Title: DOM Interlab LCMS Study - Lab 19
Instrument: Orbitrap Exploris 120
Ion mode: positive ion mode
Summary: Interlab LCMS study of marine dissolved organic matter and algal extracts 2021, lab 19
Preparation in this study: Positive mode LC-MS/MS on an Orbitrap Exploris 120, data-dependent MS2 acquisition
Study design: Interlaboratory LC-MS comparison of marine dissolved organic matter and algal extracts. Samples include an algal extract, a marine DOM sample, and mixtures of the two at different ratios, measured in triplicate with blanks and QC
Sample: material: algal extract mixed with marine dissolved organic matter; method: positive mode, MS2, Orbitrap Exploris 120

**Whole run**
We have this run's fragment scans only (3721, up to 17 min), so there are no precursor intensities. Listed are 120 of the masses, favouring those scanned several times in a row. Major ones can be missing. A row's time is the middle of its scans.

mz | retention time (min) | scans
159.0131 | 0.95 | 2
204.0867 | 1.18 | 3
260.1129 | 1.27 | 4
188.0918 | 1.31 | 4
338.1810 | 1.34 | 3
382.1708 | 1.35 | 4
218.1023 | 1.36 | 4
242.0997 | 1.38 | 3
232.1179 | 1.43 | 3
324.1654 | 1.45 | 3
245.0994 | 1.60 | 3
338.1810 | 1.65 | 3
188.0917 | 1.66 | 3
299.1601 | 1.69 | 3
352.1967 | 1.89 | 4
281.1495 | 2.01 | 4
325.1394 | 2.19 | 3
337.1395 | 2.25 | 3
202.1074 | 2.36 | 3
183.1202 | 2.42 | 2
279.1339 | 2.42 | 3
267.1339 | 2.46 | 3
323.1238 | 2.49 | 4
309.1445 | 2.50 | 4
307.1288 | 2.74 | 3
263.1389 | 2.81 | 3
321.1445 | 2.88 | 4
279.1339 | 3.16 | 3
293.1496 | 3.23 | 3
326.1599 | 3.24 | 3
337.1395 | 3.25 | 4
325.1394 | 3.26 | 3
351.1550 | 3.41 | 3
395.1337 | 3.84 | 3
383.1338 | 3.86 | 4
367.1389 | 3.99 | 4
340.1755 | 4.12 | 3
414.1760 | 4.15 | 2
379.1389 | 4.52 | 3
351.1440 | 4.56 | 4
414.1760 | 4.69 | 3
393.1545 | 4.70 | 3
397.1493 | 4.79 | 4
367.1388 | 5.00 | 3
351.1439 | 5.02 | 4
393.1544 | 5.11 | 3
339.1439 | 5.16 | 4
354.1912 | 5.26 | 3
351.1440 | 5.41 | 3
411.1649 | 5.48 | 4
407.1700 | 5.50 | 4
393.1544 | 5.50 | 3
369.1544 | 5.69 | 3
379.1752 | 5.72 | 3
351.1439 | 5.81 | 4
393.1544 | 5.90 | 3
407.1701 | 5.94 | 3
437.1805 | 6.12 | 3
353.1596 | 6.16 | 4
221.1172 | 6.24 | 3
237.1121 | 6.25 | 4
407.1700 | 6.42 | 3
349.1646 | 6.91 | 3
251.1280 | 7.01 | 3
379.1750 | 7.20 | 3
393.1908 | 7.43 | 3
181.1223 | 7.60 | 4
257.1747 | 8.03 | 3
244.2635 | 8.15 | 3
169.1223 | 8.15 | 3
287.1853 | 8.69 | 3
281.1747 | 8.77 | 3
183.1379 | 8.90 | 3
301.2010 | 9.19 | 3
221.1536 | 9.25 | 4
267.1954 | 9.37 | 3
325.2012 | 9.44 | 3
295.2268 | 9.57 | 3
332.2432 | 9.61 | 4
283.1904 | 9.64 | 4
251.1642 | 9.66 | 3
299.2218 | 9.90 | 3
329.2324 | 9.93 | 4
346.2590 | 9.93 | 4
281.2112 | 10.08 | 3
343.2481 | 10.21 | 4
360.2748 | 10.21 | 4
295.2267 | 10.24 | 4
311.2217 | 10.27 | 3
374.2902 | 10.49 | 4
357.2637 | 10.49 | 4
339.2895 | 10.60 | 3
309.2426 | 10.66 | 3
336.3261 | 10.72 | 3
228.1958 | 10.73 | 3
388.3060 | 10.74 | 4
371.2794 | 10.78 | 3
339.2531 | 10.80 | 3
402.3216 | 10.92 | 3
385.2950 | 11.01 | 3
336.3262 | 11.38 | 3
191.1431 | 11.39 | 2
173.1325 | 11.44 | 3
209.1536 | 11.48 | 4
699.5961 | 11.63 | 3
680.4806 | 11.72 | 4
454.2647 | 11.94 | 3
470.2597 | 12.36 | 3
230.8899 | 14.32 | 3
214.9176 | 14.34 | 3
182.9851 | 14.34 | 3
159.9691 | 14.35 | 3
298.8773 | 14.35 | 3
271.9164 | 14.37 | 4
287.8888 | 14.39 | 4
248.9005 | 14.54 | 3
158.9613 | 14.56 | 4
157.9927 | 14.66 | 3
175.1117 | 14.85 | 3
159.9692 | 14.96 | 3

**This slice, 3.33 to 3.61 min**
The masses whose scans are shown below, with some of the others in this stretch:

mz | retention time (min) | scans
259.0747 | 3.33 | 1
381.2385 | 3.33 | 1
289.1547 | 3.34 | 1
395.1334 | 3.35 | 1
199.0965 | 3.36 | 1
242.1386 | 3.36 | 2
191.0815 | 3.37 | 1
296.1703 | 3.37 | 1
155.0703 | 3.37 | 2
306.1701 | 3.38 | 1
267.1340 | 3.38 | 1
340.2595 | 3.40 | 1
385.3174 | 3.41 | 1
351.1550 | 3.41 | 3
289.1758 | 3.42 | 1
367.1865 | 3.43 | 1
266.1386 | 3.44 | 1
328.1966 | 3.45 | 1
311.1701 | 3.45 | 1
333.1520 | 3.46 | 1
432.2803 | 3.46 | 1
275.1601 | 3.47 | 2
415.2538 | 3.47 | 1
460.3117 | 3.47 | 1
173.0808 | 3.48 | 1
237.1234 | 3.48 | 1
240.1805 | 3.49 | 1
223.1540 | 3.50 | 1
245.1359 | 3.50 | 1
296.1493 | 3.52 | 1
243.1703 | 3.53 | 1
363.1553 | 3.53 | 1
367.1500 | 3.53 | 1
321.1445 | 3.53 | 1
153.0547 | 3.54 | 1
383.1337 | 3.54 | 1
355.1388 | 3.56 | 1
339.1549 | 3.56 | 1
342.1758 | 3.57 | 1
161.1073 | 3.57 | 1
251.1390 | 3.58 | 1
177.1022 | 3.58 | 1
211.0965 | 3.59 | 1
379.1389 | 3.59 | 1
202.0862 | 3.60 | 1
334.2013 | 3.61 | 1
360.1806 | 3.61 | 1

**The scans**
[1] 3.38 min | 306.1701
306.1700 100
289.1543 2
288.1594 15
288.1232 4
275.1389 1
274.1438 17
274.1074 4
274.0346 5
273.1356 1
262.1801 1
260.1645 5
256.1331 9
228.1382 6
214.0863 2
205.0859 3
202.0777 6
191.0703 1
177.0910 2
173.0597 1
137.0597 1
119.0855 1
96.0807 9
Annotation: Likely formula C17H23NO4 ([M+H]+, ion C17H24NO4+).
Peaks: 96.0807 = C6H10N+ | 119.0855 = C9H11+ (C8H13NO4 lost) | 137.0597 = C8H9O2+ (C9H15NO2 lost) | 173.0597 = C11H9O2+ (C6H15NO2 lost) | 177.0910 = C11H13O2+ (C6H11NO2 lost) | 191.0703 = C11H11O3+ (C6H13NO lost) | 205.0859 = C12H13O3+ (C5H11NO lost) | 228.1382 = C15H18NO+ (C2H6O3 lost) | 256.1331 = C16H18NO2+ | 260.1645 = C16H22NO2+ (CH2O2 lost) | 262.1801 = C16H24NO2+ (CO2 lost) | 274.1438 = C16H20NO3+ (CH4O lost) | 288.1594 = C17H22NO3+ (H2O lost) | 306.1700 = precursor

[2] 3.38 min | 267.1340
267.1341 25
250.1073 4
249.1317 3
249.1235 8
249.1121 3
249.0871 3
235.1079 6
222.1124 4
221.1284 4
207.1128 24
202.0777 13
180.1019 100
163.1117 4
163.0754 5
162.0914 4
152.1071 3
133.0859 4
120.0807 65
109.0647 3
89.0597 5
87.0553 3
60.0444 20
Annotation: Likely formula C13H18N2O4 ([M+H]+, ion C13H19N2O4+). Likely class: Carboxylic acids and derivatives.
Peaks: 60.0444 = C2H6NO+ | 89.0597 = C4H9O2+ (C9H10N2O2 lost) | 120.0807 = C8H10N+ (C5H9NO4 lost) | 163.0754 = C10H11O2+ (C3H8N2O2 lost) | 163.1117 = C11H15O+ (C2H4N2O3 lost) | 180.1019 = C10H14NO2+ (C3H5NO2 lost) | 207.1128 = C11H15N2O2+ (C2H4O2 lost) | 221.1284 = C12H17N2O2+ (CH2O2 lost) | 235.1079 = C12H15N2O3+ (CH4O lost) | 249.1235 = C13H17N2O3+ (H2O lost) | 267.1341 = precursor
Structure candidates for C13H18N2O4 [M+H]+, most likely first: 19% COC(=O)C(Cc1ccccc1)NC(=O)C(N)CO (in silico) | 4% COC(=O)C(Cc1ccccc1)NC(=O)C(O)CN | 77% none of these

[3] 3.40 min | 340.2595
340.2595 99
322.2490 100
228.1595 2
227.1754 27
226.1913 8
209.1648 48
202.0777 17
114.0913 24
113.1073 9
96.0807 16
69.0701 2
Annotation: Composition C18H34N3O3+; not identified further. Likely class: Lactams.
Peaks: 96.0807 = C6H10N+ | 113.1073 = C6H13N2+ | 114.0913 = C6H12NO+ | 209.1648 = C12H21N2O+ (C6H13NO2 lost) | 226.1913 = C12H24N3O+ (C6H10O2 lost) | 227.1754 = C12H23N2O2+ (C6H11NO lost) | 322.2490 = C18H32N3O2+ (H2O lost) | 340.2595 = precursor

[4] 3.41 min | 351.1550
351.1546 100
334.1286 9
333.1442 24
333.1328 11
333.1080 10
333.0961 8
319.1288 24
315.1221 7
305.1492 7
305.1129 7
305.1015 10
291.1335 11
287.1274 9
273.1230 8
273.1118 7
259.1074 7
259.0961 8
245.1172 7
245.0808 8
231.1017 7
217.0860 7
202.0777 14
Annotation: Composition C17H23N2O6+; not identified further.
Peaks: 217.0860 = C13H13O3+ (C4H10N2O3 lost) | 231.1017 = C14H15O3+ (C3H8N2O3 lost) | 245.0808 = C14H13O4+ (C3H10N2O2 lost) | 245.1172 = C15H17O3+ (C2H6N2O3 lost) | 259.0961 = C15H15O4+ (C2H8N2O2 lost) | 259.1074 = C14H15N2O3+ (C3H8O3 lost) | 273.1118 = C16H17O4+ (CH6N2O2 lost) | 273.1230 = C15H17N2O3+ (C2H6O3 lost) | 291.1335 = C15H19N2O4+ (C2H4O2 lost) | 305.1015 = C16H17O6+ (CH6N2 lost) | 305.1129 = C15H17N2O5+ (C2H6O lost) | 305.1492 = C16H21N2O4+ (CH2O2 lost) | 319.1288 = C16H19N2O5+ (CH4O lost) | 333.1442 = C17H21N2O5+ (H2O lost) | 334.1286 = C17H20NO6+ (NH3 lost) | 351.1546 = precursor

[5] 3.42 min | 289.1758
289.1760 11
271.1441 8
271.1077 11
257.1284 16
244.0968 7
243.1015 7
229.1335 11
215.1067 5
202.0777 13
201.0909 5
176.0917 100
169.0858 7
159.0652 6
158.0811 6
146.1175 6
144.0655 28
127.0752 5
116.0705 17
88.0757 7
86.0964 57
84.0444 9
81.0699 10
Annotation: Likely formula C13H24N2O5 ([M+H]+, ion C13H25N2O5+). Likely class: Carboxylic acids and derivatives.
Peaks: 81.0699 = C6H9+ | 84.0444 = C4H6NO+ | 86.0964 = C5H12N+ | 88.0757 = C4H10NO+ | 116.0705 = C5H10NO2+ (C8H15NO3 lost) | 127.0752 = C7H11O2+ (C6H14N2O3 lost) | 144.0655 = C6H10NO3+ (C7H15NO2 lost) | 146.1175 = C7H16NO2+ (C6H9NO3 lost) | 158.0811 = C7H12NO3+ (C6H13NO2 lost) | 159.0652 = C7H11O4+ (C6H14N2O lost) | 169.0858 = C9H13O3+ (C4H12N2O2 lost) | 176.0917 = C7H14NO4+ (C6H11NO lost) | 289.1760 = precursor

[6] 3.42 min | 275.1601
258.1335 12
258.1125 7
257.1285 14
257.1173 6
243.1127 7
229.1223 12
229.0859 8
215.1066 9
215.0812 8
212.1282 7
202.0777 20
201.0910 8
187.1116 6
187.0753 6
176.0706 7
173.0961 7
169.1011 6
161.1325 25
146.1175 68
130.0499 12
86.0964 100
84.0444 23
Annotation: Likely formula C12H22N2O5 ([M+H]+, ion C12H23N2O5+). Likely class: Carboxylic acids and derivatives.
Peaks: 84.0444 = C4H6NO+ (C8H17NO4 lost) | 86.0964 = C5H12N+ (C7H11NO5 lost) | 130.0499 = C5H8NO3+ (C7H15NO2 lost) | 146.1175 = C7H16NO2+ (C5H7NO3 lost) | 176.0706 = C10H10NO2+ | 212.1282 = C11H18NO3+ (CH5NO2 lost) | 258.1335 = C12H20NO5+ (NH3 lost)

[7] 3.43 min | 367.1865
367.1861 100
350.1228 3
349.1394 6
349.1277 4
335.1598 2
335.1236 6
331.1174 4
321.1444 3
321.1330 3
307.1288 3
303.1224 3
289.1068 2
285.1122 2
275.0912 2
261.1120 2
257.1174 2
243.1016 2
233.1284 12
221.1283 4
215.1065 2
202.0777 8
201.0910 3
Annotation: Likely calcium adduct ion: CaC12H31N4O6+.

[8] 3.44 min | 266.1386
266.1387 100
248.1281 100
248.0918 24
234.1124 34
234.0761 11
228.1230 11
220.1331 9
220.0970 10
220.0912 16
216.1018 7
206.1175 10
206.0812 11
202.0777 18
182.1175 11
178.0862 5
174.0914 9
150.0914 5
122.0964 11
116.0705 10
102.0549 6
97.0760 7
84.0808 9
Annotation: Composition C14H20NO4+; not identified further.
Peaks: 84.0808 = C5H10N+ (C9H10O4 lost) | 102.0549 = C4H8NO2+ (C10H12O2 lost) | 116.0705 = C5H10NO2+ (C9H10O2 lost) | 122.0964 = C8H12N+ (C6H8O4 lost) | 150.0914 = C9H12NO+ (C5H8O3 lost) | 174.0914 = C11H12NO+ (C3H8O3 lost) | 178.0862 = C10H12NO2+ (C4H8O2 lost) | 182.1175 = C10H16NO2+ (C4H4O2 lost) | 206.0812 = C11H12NO3+ (C3H8O lost) | 206.1175 = C12H16NO2+ (C2H4O2 lost) | 216.1018 = C13H14NO2+ | 220.0970 = C12H14NO3+ (C2H6O lost) | 220.1331 = C13H18NO2+ (CH2O2 lost) | 228.1230 = C11H18NO4+ (C3H2 lost) | 234.1124 = C13H16NO3+ (CH4O lost) | 248.1281 = C14H18NO3+ (H2O lost) | 266.1387 = precursor

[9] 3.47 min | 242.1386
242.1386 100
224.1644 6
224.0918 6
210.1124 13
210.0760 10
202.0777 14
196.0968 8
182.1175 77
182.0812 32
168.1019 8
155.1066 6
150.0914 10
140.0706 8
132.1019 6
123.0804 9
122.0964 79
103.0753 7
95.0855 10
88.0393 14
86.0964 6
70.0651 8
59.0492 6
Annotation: [M+H]+ of C12H19NO4; best candidate, uncertain: C=C(C)C1CNC(C(=O)OC)C1CC(=O)OC. Likely class: Carboxylic acids and derivatives.
Peaks: 59.0492 = C3H7O+ (C9H13NO3 lost) | 70.0651 = C4H8N+ (C8H12O4 lost) | 86.0964 = C5H12N+ (C7H8O4 lost) | 88.0393 = C3H6NO2+ (C9H14O2 lost) | 95.0855 = C7H11+ (C5H9NO4 lost) | 103.0753 = C5H11O2+ (C7H9NO2 lost) | 122.0964 = C8H12N+ (C4H8O4 lost) | 132.1019 = C6H14NO2+ (C6H6O2 lost) | 140.0706 = C7H10NO2+ (C5H10O2 lost) | 150.0914 = C9H12NO+ (C3H8O3 lost) | 155.1066 = C9H15O2+ (C3H5NO2 lost) | 168.1019 = C9H14NO2+ (C3H6O2 lost) | 182.0812 = C9H12NO3+ (C3H8O lost) | 182.1175 = C10H16NO2+ (C2H4O2 lost) | 196.0968 = C10H14NO3+ (C2H6O lost) | 210.1124 = C11H16NO3+ (CH4O lost) | 242.1386 = precursor
Structure candidates for C12H19NO4 [M+H]+, most likely first: 58% C=C(C)C1CNC(C(=O)OC)C1CC(=O)OC | 42% none of these

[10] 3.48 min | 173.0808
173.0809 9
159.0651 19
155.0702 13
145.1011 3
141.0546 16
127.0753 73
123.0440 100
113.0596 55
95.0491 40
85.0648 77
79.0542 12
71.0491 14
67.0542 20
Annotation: Likely formula C8H12O4 ([M+H]+, ion C8H13O4+).
Peaks: 67.0542 = C5H7+ (C3H6O4 lost) | 71.0491 = C4H7O+ (C4H6O3 lost) | 79.0542 = C6H7+ (C2H6O4 lost) | 85.0648 = C5H9O+ (C3H4O3 lost) | 95.0491 = C6H7O+ (C2H6O3 lost) | 113.0596 = C6H9O2+ (C2H4O2 lost) | 123.0440 = C7H7O2+ | 127.0753 = C7H11O2+ (CH2O2 lost) | 141.0546 = C7H9O3+ (CH4O lost) | 155.0702 = C8H11O3+ (H2O lost) | 159.0651 = C7H11O4+ (CH2 lost) | 173.0809 = precursor

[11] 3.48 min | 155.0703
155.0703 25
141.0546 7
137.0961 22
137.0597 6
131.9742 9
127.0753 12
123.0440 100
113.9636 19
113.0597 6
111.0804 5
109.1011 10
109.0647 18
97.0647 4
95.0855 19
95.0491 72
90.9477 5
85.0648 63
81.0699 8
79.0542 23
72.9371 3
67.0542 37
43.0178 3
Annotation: Composition C8H11O3+; not identified further. This ion alone may not settle the call.
Peaks: 67.0542 = C5H7+ (C3H4O3 lost) | 79.0542 = C6H7+ (C2H4O3 lost) | 81.0699 = C6H9+ (C2H2O3 lost) | 85.0648 = C5H9O+ (C3H2O2 lost) | 95.0491 = C6H7O+ (C2H4O2 lost) | 109.0647 = C7H9O+ (CH2O2 lost) | 111.0804 = C7H11O+ (CO2 lost) | 113.0597 = C6H9O2+ (C2H2O lost) | 123.0440 = C7H7O2+ (CH4O lost) | 127.0753 = C7H11O2+ (CO lost) | 137.0597 = C8H9O2+ (H2O lost) | 141.0546 = C7H9O3+ (CH2 lost) | 155.0703 = precursor

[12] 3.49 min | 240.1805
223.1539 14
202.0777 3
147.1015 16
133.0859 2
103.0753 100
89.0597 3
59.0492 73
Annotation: [M+NH4]+ of C10H22O5: Tetraglyme, COCCOCCOCCOCCOC. Likely class: Organooxygen compounds.
Peaks: 59.0492 = C3H7O+ | 103.0753 = C5H11O2+ (*CCOCCOC) | 147.1015 = C7H15O3+ (*CCOCCOCCOC) | 223.1539 = C10H23O5+ (NH3 lost)
Structure candidates for C10H22O5 [M+NH4]+, most likely first: 99% Tetraglyme, COCCOCCOCCOCCOC | 1% none of these

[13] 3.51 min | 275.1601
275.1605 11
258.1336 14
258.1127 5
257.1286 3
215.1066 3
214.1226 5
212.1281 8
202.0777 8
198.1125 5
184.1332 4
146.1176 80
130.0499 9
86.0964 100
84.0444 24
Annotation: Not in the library, but it fragments like gamma-Glutamylleucine (CC(C)CC(N=C(O)CCC(N)C(=O)O)C(=O)O) offset by +14.0157 = +CH2. Likely C12H22N2O5, observed as [M+H]+. Most simply one more CH2 (methylated form or homolog), position undetermined.
Peaks: 84.0444 = C4H6NO+ (C8H17NO4 lost) | 86.0964 = C5H12N+ (C7H11NO5 lost) | 130.0499 = C5H8NO3+ (C7H15NO2 lost) | 146.1176 = C7H16NO2+ (C5H7NO3 lost) | 184.1332 = C10H18NO2+ (C2H5NO3 lost) | 198.1125 = C10H16NO3+ (C2H7NO2 lost) | 212.1281 = C11H18NO3+ (CH5NO2 lost) | 258.1336 = C12H20NO5+ (NH3 lost) | 275.1605 = precursor

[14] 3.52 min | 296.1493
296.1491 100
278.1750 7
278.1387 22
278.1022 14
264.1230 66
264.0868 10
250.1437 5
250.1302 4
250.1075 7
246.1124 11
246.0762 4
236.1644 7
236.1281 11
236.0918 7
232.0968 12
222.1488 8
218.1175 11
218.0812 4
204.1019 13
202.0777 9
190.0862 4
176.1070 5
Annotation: Likely formula C15H21NO5 ([M+H]+, ion C15H22NO5+).
Peaks: 176.1070 = C11H14NO+ (C4H8O4 lost) | 190.0862 = C11H12NO2+ (C4H10O3 lost) | 204.1019 = C12H14NO2+ (C3H8O3 lost) | 218.0812 = C12H12NO3+ | 218.1175 = C13H16NO2+ (C2H6O3 lost) | 222.1488 = C13H20NO2+ (C2H2O3 lost) | 232.0968 = C13H14NO3+ | 236.0918 = C12H14NO4+ (C3H8O lost) | 236.1281 = C13H18NO3+ (C2H4O2 lost) | 246.1124 = C14H16NO3+ | 250.1075 = C13H16NO4+ (C2H6O lost) | 250.1437 = C14H20NO3+ (CH2O2 lost) | 264.1230 = C14H18NO4+ (CH4O lost) | 278.1387 = C15H20NO4+ (H2O lost) | 296.1491 = precursor

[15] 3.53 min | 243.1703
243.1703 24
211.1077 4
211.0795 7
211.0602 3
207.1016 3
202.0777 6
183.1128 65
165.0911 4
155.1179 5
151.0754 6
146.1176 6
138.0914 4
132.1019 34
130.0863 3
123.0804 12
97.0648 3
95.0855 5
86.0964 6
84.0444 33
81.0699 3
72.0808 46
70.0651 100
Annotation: Likely formula C12H22N2O3 ([M+H]+, ion C12H23N2O3+). Likely class: Carboxylic acids and derivatives.
Peaks: 70.0651 = C4H8N+ (C8H15NO3 lost) | 72.0808 = C4H10N+ (C8H13NO3 lost) | 84.0444 = C4H6NO+ (C8H17NO2 lost) | 86.0964 = C5H12N+ (C7H11NO3 lost) | 95.0855 = C7H11+ (C5H12N2O3 lost) | 132.1019 = C6H14NO2+ (C6H9NO lost) | 138.0914 = C8H12NO+ (C4H11NO2 lost) | 146.1176 = C7H16NO2+ (C5H7NO lost) | 151.0754 = C9H11O2+ | 155.1179 = C8H15N2O+ (C4H8O2 lost) | 183.1128 = C9H15N2O2+ (C3H8O lost) | 243.1703 = precursor

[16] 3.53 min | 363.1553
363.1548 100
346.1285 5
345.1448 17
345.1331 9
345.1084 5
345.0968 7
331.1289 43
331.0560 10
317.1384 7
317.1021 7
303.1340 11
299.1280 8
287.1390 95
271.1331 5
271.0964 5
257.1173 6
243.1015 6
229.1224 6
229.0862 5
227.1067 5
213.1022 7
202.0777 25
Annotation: Likely formula C18H22N2O6 ([M+H]+, ion C18H23N2O6+).
Peaks: 213.1022 = C13H13N2O+ (C5H10O5 lost) | 227.1067 = C15H15O2+ (C3H8N2O4 lost) | 229.0862 = C14H13O3+ (C4H10N2O3 lost) | 229.1224 = C15H17O2+ (C3H6N2O4 lost) | 243.1015 = C15H15O3+ (C3H8N2O3 lost) | 257.1173 = C16H17O3+ (C2H6N2O3 lost) | 271.0964 = C16H15O4+ (C2H8N2O2 lost) | 271.1331 = C17H19O3+ (CH4N2O3 lost) | 287.1390 = C16H19N2O3+ (C2H4O3 lost) | 303.1340 = C16H19N2O4+ (C2H4O2 lost) | 317.1021 = C17H17O6+ (CH6N2 lost) | 331.1289 = C17H19N2O5+ (CH4O lost) | 345.1448 = C18H21N2O5+ (H2O lost) | 346.1285 = C18H20NO6+ (NH3 lost) | 363.1548 = precursor

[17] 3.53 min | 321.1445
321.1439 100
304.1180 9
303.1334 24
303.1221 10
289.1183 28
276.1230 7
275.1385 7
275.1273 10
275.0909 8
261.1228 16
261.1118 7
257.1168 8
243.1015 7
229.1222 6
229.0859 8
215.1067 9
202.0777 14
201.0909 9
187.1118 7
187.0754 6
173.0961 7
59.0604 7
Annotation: Composition C16H21N2O5+; not identified further. A better scan would help confirm this.
Peaks: 59.0604 = C2H7N2+ | 173.0961 = C12H13O+ (C4H8N2O4 lost) | 187.0754 = C12H11O2+ (C4H10N2O3 lost) | 187.1118 = C13H15O+ (C3H6N2O4 lost) | 201.0909 = C13H13O2+ (C3H8N2O3 lost) | 215.1067 = C14H15O2+ (C2H6N2O3 lost) | 229.0859 = C14H13O3+ (C2H8N2O2 lost) | 229.1222 = C15H17O2+ (CH4N2O3 lost) | 243.1015 = C15H15O3+ (CH6N2O2 lost) | 261.1118 = C15H17O4+ (CH4N2O lost) | 261.1228 = C14H17N2O3+ (C2H4O2 lost) | 275.0909 = C15H15O5+ (CH6N2 lost) | 275.1385 = C15H19N2O3+ (CH2O2 lost) | 276.1230 = C15H18NO4+ (CH3NO lost) | 289.1183 = C15H17N2O4+ (CH4O lost) | 303.1334 = C16H19N2O4+ (H2O lost) | 304.1180 = C16H18NO5+ (NH3 lost) | 321.1439 = precursor

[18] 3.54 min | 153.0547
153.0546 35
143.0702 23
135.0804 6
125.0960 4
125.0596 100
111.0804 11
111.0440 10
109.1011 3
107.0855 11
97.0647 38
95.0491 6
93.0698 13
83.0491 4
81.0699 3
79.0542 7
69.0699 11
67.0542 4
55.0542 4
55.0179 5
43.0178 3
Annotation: Composition C8H9O3+; not identified further.
Peaks: 55.0179 = C3H3O+ (C5H6O2 lost) | 69.0699 = C5H9+ (C3O3 lost) | 79.0542 = C6H7+ (C2H2O3 lost) | 95.0491 = C6H7O+ (C2H2O2 lost) | 97.0647 = C6H9O+ (C2O2 lost) | 111.0440 = C6H7O2+ (C2H2O lost) | 125.0596 = C7H9O2+ (CO lost) | 153.0546 = precursor

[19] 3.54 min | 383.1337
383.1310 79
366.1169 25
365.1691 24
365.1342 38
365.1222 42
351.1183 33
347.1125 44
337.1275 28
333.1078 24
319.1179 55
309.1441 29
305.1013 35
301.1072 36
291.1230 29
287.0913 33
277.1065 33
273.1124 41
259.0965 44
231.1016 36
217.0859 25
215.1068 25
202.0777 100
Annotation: Ion C18H23O9+; neutral C18H22O9, RDBE 8; structure open.
Peaks: 215.1068 = C14H15O2+ (C4H8O7 lost) | 217.0859 = C13H13O3+ (C5H10O6 lost) | 231.1016 = C14H15O3+ (C4H8O6 lost) | 259.0965 = C15H15O4+ (C3H8O5 lost) | 273.1124 = C16H17O4+ (C2H6O5 lost) | 277.1065 = C15H17O5+ (C3H6O4 lost) | 287.0913 = C16H15O5+ | 291.1230 = C16H19O5+ (C2H4O4 lost) | 301.1072 = C17H17O5+ | 305.1013 = C16H17O6+ (C2H6O3 lost) | 319.1179 = C17H19O6+ (CH2O2 + H2O lost) | 337.1275 = C17H21O7+ (CH2O2 lost) | 347.1125 = C18H19O7+ (2 H2O lost) | 365.1222 = C18H21O8+ (H2O lost) | 383.1310 = precursor

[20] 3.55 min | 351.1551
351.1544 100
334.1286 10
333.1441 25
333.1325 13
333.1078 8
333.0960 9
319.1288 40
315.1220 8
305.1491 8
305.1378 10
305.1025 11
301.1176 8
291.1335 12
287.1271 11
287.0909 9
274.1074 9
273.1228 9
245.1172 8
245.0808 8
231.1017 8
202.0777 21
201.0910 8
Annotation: Composition C17H23N2O6+; not identified further.
Peaks: 201.0910 = C13H13O2+ (C4H10N2O4 lost) | 231.1017 = C14H15O3+ (C3H8N2O3 lost) | 245.0808 = C14H13O4+ (C3H10N2O2 lost) | 245.1172 = C15H17O3+ (C2H6N2O3 lost) | 273.1228 = C15H17N2O3+ (C2H6O3 lost) | 274.1074 = C15H16NO4+ (C2H7NO2 lost) | 287.0909 = C16H15O5+ | 291.1335 = C15H19N2O4+ (C2H4O2 lost) | 301.1176 = C16H17N2O4+ | 305.1025 = C16H17O6+ (CH6N2 lost) | 305.1491 = C16H21N2O4+ (CH2O2 lost) | 319.1288 = C16H19N2O5+ (CH4O lost) | 333.1441 = C17H21N2O5+ (H2O lost) | 334.1286 = C17H20NO6+ (NH3 lost) | 351.1544 = precursor

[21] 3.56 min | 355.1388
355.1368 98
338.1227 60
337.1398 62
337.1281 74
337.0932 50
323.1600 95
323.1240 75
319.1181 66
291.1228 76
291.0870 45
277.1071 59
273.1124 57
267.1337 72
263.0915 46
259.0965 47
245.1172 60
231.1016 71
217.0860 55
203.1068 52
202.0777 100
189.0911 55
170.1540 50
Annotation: Composition C17H23O8+; not identified further.
Peaks: 189.0911 = C12H13O2+ (C5H10O6 lost) | 203.1068 = C13H15O2+ (C4H8O6 lost) | 217.0860 = C13H13O3+ (C4H10O5 lost) | 231.1016 = C14H15O3+ (C3H8O5 lost) | 245.1172 = C15H17O3+ (C2H6O5 lost) | 259.0965 = C15H15O4+ | 263.0915 = C14H15O5+ (C3H8O3 lost) | 273.1124 = C16H17O4+ | 277.1071 = C15H17O5+ (C2H6O3 lost) | 291.0870 = C15H15O6+ | 291.1228 = C16H19O5+ (CH2O2 + H2O lost) | 319.1181 = C17H19O6+ (2 H2O lost) | 337.1281 = C17H21O7+ (H2O lost) | 355.1368 = precursor
Structure candidates for C17H22O8 [M+H]+, most likely first: 15% CC(=O)OCC1=C2C(=CC3(C)CCC(O)(O3)C(C)(O)CC2O)OC1=O | 85% none of these

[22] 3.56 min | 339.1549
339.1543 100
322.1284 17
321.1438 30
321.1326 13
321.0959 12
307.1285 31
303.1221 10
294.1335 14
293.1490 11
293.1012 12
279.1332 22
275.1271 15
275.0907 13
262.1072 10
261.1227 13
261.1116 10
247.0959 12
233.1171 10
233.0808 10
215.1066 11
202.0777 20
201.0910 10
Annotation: Composition C16H23N2O6+; not identified further.
Peaks: 201.0910 = C13H13O2+ (C3H10N2O4 lost) | 215.1066 = C14H15O2+ (C2H8N2O4 lost) | 233.0808 = C13H13O4+ (C3H10N2O2 lost) | 233.1171 = C14H17O3+ (C2H6N2O3 lost) | 247.0959 = C14H15O4+ (C2H8N2O2 lost) | 261.1116 = C15H17O4+ (CH6N2O2 lost) | 261.1227 = C14H17N2O3+ (C2H6O3 lost) | 262.1072 = C14H16NO4+ (C2H7NO2 lost) | 275.0907 = C15H15O5+ | 279.1332 = C14H19N2O4+ (C2H4O2 lost) | 293.1012 = C15H17O6+ (CH6N2 lost) | 293.1490 = C15H21N2O4+ (CH2O2 lost) | 294.1335 = C15H20NO5+ (CH3NO lost) | 307.1285 = C15H19N2O5+ (CH4O lost) | 321.1438 = C16H21N2O5+ (H2O lost) | 322.1284 = C16H20NO6+ (NH3 lost) | 339.1543 = precursor

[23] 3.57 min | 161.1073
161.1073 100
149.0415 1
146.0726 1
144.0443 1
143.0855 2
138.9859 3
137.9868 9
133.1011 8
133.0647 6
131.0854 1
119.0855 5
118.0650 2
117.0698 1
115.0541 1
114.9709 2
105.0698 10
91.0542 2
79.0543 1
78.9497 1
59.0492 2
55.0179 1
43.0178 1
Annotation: Composition C10H13N2+; not identified further.

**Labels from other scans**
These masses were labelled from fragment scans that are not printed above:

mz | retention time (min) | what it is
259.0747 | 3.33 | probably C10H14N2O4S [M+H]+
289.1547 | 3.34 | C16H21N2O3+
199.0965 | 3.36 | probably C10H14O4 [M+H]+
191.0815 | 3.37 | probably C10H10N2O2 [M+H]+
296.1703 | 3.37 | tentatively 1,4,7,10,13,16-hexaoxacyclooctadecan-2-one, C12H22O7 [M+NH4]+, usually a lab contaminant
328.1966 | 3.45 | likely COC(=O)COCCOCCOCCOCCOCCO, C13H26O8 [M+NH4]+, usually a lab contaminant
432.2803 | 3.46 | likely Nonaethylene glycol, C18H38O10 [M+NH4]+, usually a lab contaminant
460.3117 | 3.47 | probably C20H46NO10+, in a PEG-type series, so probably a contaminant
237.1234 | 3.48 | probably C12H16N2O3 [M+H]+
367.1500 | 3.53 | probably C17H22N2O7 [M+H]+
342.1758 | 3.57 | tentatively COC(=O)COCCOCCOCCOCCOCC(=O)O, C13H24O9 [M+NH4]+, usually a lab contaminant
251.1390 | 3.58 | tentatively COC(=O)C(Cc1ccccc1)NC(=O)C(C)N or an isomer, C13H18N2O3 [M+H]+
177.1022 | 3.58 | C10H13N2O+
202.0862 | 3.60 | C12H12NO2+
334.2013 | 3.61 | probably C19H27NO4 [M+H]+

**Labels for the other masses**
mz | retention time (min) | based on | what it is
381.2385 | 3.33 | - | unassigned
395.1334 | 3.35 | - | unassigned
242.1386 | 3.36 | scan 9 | tentatively C=C(C)C1CNC(C(=O)OC)C1CC(=O)OC, C12H19NO4 [M+H]+
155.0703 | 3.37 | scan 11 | probably C8H11O3+
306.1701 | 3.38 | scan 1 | probably C17H23NO4 [M+H]+
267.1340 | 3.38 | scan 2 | probably C13H18N2O4 [M+H]+
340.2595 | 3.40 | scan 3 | C18H34N3O3+
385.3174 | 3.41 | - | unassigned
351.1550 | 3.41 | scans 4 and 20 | C17H23N2O6+
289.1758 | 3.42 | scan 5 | probably C13H24N2O5 [M+H]+
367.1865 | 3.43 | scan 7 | probably a calcium adduct ion
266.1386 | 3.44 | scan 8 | C14H20NO4+
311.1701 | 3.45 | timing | probably [M+H]+ of the molecule that gives 328.1966 (likely COC(=O)COCCOCCOCCOCCOCCO), usually a lab contaminant
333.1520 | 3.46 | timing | probably [M+Na]+ of the molecule that gives 328.1966 (likely COC(=O)COCCOCCOCCOCCOCCO), usually a lab contaminant
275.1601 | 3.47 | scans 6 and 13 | probably C12H22N2O5 [M+H]+
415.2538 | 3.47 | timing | probably [M+H]+ of the molecule that gives 432.2803 (likely Nonaethylene glycol), usually a lab contaminant
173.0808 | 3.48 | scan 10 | probably C8H12O4 [M+H]+
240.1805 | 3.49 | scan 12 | Tetraglyme, C10H22O5 [M+NH4]+, usually a lab contaminant
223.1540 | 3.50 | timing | probably [M+H]+ of the molecule that gives 240.1805 (Tetraglyme), usually a lab contaminant
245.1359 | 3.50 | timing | probably [M+Na]+ of the molecule that gives 240.1805 (Tetraglyme), usually a lab contaminant
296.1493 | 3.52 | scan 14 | probably C15H21NO5 [M+H]+
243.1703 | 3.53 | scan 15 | probably C12H22N2O3 [M+H]+
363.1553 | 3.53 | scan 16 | probably C18H22N2O6 [M+H]+
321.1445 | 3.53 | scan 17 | probably C16H21N2O5+
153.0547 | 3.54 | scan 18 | C8H9O3+
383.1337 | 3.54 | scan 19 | C18H23O9+
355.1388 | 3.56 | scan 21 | C17H23O8+
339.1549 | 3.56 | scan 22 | C16H23N2O6+
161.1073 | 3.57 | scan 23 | probably C10H13N2+
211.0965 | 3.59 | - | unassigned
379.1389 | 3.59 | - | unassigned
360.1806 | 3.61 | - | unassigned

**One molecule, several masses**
- At 3.45 min, 3 masses probably come from one molecule, likely COC(=O)COCCOCCOCCOCCOCCO (C13H26O8), usually a lab contaminant: 328.1966 [M+NH4]+, 311.1701 [M+H]+ and 333.1520 [M+Na]+.
- At 3.46 min, 2 masses probably come from one molecule, likely Nonaethylene glycol (C18H38O10), usually a lab contaminant: 432.2803 [M+NH4]+ and 415.2538 [M+H]+.
- At 3.49 min, 3 masses probably come from one molecule, Tetraglyme (C10H22O5), usually a lab contaminant: 240.1805 [M+NH4]+, 223.1540 [M+H]+ and 245.1359 [M+Na]+.